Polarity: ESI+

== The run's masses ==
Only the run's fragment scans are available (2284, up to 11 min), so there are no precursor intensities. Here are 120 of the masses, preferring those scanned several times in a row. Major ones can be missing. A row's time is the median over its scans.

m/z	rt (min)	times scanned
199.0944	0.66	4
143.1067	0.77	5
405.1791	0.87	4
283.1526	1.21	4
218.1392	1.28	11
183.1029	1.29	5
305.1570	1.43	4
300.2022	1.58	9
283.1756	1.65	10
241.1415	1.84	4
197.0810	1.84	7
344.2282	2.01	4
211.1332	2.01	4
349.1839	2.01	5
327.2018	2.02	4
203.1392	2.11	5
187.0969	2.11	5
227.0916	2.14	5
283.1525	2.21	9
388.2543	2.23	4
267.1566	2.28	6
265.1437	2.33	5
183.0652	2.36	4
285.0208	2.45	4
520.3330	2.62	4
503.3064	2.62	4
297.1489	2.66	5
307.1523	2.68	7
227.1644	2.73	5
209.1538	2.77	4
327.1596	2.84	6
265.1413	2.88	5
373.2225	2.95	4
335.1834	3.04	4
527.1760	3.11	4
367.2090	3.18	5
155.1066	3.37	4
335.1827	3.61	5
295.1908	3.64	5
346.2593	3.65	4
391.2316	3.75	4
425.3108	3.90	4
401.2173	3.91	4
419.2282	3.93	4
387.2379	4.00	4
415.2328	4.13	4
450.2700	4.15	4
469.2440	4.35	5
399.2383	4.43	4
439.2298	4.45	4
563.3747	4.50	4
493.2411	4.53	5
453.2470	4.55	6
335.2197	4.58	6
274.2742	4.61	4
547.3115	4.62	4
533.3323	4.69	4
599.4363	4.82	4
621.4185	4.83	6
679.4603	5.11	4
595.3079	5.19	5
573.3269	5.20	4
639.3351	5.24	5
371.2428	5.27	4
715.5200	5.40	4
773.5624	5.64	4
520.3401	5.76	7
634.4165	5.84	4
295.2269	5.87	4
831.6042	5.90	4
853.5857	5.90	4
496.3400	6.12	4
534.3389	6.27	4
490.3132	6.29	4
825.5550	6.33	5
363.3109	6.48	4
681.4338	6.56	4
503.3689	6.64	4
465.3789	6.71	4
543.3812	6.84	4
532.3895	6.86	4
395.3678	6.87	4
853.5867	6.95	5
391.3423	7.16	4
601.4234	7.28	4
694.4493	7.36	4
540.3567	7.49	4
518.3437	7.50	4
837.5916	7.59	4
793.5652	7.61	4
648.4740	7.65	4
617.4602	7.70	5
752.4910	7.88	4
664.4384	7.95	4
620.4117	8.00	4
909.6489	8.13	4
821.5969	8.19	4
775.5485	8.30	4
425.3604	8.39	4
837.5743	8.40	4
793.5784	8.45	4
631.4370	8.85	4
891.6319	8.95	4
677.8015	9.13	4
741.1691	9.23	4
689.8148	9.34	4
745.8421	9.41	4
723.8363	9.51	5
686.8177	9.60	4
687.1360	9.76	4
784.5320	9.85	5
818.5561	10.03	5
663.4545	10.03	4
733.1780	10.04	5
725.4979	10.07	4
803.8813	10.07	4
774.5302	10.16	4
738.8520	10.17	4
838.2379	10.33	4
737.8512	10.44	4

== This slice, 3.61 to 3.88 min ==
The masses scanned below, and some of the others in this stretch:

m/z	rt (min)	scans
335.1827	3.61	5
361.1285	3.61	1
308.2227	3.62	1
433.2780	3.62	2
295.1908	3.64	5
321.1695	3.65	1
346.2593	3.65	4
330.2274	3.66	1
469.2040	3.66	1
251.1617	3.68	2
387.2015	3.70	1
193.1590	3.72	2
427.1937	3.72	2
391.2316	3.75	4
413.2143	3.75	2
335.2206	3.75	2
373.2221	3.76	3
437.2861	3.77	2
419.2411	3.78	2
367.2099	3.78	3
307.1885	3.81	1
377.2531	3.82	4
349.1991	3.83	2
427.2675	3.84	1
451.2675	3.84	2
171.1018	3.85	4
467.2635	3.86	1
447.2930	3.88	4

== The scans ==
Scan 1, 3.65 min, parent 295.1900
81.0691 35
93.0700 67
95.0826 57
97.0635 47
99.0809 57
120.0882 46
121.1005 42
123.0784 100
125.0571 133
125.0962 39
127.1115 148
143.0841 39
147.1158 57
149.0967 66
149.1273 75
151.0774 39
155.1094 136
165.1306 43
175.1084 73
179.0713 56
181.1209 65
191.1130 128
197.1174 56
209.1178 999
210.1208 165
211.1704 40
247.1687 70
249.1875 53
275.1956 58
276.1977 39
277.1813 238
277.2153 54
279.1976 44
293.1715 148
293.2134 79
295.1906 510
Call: Composition C17H27O4+; not identified further.

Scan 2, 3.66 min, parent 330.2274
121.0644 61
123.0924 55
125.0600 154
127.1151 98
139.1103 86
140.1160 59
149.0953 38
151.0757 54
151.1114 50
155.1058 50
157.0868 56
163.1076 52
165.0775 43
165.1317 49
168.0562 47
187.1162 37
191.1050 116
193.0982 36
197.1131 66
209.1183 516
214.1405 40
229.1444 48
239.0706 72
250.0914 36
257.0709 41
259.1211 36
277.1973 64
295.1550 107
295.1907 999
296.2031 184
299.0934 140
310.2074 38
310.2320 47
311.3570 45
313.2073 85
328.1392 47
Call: Composition C17H32NO5+; not identified further. (p = 0.95).
Fragment ions: m/z 121.0644 C8H9O+; m/z 125.0600 C7H9O2+; m/z 151.0757 C9H11O2+; m/z 151.1114 C10H15O+; m/z 155.1058 C9H15O2+; m/z 295.1907 C17H27O4+

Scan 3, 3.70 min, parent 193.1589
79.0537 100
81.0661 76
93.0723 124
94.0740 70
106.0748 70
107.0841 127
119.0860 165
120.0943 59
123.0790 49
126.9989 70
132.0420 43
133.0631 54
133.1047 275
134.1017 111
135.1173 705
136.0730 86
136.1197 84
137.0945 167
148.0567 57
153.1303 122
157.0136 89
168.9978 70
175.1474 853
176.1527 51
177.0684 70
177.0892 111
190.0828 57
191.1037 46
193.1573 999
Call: Ion C13H21O+, likely [M+H]+ of C13H20O; structure open. This scan alone may not settle the call. (p = 0.74).
Fragment ions: m/z 79.0537 C6H7+; m/z 119.0860 C9H11+; m/z 135.1173 C10H15+; m/z 175.1474 C13H19+; m/z 193.1573 C13H21O+ precursor
Candidates for C13H20O [M+H]+, with the chance of each: Ionone, CC(=O)C=CC1C(C)=CCCC1(C)C (0.09); 1-(3-methyl-6-prop-1-en-2-ylcyclohex-2-en-1-yl)propan-2-one, C=C(C)C1CCC(C)=CC1CC(C)=O (0.05); pseudoionone, CC(=O)C=CC=C(C)CCC=C(C)C (0.03); none of these (0.83)

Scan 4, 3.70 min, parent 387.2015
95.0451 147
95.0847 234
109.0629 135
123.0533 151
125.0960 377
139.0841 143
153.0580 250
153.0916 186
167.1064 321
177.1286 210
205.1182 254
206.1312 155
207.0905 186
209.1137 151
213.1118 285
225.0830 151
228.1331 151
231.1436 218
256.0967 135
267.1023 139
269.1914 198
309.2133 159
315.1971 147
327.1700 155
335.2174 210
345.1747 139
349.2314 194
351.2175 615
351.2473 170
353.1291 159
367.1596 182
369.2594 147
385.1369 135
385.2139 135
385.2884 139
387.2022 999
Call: Small ions: 125.0960 C8H13O+, 95.0847 C7H11+.

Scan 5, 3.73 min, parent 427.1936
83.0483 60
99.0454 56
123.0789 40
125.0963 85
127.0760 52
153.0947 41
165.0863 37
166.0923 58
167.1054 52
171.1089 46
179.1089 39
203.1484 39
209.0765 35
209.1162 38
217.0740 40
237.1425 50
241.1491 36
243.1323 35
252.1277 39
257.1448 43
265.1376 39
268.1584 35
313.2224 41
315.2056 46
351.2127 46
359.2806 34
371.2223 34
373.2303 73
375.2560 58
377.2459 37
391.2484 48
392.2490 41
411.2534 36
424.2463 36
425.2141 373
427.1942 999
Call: Composition C19H32NaO9+; not identified further. This ion alone may not settle the call.

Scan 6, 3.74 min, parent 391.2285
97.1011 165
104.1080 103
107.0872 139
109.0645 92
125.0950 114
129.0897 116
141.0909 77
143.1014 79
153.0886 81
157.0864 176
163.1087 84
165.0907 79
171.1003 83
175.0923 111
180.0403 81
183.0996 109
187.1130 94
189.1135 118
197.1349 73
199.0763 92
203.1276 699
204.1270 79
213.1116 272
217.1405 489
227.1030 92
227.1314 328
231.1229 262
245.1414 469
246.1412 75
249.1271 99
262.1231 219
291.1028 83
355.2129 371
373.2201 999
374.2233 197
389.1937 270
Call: Best ion formula, uncertain: C20H33F2O5+. This scan alone may not settle the call.

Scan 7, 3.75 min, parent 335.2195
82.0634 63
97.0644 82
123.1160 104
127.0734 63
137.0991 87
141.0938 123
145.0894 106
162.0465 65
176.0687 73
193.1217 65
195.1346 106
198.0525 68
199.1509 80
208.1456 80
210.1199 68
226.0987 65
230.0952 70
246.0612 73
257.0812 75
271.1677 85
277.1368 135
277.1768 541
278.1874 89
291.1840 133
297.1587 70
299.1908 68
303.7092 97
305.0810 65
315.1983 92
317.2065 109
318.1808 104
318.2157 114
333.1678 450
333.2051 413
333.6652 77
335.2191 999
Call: Best ion formula, uncertain: C18H32NaO4+. This scan alone may not settle the call.

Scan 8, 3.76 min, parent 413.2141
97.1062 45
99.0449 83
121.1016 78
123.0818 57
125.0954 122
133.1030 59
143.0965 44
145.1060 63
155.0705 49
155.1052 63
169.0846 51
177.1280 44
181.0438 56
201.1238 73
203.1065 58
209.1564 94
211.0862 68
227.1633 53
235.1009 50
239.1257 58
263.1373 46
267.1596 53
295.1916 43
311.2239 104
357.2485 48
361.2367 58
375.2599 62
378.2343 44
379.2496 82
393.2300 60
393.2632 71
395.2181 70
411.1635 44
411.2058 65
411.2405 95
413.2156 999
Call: Best ion formula, uncertain: C19H34NaO8+. This ion alone may not settle the call.

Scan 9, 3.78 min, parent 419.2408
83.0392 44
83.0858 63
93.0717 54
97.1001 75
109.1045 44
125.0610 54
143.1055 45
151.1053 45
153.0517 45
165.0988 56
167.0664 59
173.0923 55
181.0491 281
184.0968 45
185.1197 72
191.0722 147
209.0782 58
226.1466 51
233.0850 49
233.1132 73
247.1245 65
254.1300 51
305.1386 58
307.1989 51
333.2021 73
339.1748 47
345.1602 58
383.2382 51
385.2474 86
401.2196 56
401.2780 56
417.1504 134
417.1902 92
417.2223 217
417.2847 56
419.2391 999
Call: Best ion formula, uncertain: C22H36NaO6+.

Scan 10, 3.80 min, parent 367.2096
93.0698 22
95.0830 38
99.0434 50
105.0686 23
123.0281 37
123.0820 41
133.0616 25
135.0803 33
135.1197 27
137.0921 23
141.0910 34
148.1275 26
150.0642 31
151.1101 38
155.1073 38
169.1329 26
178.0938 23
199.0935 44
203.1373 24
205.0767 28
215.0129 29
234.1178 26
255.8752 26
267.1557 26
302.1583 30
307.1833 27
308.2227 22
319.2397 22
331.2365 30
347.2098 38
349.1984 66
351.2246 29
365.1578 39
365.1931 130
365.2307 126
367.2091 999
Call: Best ion formula, uncertain: C18H32NaO6+.

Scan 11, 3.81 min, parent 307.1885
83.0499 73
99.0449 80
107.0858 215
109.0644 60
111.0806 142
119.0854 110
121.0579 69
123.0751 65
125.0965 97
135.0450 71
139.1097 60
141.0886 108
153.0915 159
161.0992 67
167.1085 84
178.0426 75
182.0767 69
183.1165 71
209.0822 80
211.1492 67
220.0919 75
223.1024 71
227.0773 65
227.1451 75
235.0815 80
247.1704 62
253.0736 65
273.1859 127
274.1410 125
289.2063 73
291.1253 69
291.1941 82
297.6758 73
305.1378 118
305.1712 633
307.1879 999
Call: Best ion formula, uncertain: C16H28NaO4+. This spectrum alone may not be enough to confirm it.

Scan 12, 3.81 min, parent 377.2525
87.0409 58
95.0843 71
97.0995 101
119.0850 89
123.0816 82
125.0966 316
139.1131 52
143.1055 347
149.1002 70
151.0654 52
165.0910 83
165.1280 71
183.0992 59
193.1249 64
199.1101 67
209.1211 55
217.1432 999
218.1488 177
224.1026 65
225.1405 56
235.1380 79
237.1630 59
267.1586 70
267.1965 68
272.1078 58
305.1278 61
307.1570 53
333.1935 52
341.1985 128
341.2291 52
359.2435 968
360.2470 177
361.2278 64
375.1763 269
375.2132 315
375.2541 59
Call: Ion C19H37O7+, likely [M+H]+ of C19H36O7; structure open. This scan alone may not settle the call. (p = 0.73).
Fragment ions: m/z 95.0843 C7H11+; m/z 119.0850 C9H11+; m/z 125.0966 C8H13O+; m/z 143.1055 C8H15O2+; m/z 165.0910 C10H13O2+; m/z 217.1432 C11H21O4+; m/z 359.2435 C19H35O6+
Candidates for C19H36O7 [M+H]+, with the chance of each: CC(C)(CCCCOCCCCC(C)(C)C(=O)OCC(O)CO)C(=O)O (in silico) (0.08); CCCC(CCC)(OCC(O)COC(CCC)(CCC)C(=O)O)C(=O)O (0.05); CCCC(CCC)(OCC(CO)OC(CCC)(CCC)C(=O)O)C(=O)O (0.03); none of these (0.84)

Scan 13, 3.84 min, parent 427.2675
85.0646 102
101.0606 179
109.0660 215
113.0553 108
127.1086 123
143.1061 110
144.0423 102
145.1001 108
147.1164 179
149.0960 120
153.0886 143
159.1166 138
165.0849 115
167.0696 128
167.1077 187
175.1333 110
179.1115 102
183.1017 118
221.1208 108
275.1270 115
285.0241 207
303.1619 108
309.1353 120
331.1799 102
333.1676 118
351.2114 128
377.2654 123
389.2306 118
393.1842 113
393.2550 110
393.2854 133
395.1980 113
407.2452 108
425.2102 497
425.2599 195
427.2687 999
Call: Best ion formula, uncertain: C23H39O7+. This scan alone may not settle the call.

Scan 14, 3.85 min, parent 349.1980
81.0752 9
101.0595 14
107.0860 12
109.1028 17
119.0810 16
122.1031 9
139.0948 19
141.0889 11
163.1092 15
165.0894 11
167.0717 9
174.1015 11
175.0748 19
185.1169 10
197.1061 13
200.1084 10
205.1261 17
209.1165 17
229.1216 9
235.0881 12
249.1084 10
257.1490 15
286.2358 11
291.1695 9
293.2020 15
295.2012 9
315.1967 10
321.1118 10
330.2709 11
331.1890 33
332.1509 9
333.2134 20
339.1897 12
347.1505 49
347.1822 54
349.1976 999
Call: Best ion formula, uncertain: C18H30NaO5+. This scan alone may not settle the call.

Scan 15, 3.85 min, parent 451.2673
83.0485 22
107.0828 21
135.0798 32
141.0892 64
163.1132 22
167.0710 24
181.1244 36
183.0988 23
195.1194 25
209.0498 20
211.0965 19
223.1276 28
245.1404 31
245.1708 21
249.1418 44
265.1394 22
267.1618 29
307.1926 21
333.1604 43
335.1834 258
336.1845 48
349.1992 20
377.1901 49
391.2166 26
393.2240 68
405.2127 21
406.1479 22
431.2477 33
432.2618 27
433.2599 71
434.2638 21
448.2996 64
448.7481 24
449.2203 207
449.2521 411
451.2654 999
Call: Best ion formula, uncertain: C23H40NaO7+. This scan alone may not settle the call.

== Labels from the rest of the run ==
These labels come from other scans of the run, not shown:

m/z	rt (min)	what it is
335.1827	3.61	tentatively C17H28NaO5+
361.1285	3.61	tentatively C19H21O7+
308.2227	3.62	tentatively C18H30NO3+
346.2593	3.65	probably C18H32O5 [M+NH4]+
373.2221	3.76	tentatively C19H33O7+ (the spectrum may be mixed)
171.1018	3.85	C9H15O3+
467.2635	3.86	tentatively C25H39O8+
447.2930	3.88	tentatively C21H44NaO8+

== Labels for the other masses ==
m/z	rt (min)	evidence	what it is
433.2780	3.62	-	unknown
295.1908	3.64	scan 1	probably C17H27O4+
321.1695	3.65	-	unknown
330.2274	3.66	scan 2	C17H32NO5+
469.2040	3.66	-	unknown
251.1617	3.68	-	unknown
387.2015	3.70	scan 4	unknown
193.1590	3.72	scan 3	probably C13H20O [M+H]+
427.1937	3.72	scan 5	probably C19H32NaO9+
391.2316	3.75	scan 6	tentatively C20H33F2O5+
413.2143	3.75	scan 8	tentatively C19H34NaO8+
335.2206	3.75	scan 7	tentatively C18H32NaO4+
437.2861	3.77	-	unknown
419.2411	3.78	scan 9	tentatively C22H36NaO6+
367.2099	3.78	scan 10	tentatively C18H32NaO6+
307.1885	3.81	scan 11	tentatively C16H28NaO4+
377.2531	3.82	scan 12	probably C19H36O7 [M+H]+
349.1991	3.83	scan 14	tentatively C18H30NaO5+
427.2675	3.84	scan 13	tentatively C23H39O7+
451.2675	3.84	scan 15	tentatively C23H40NaO7+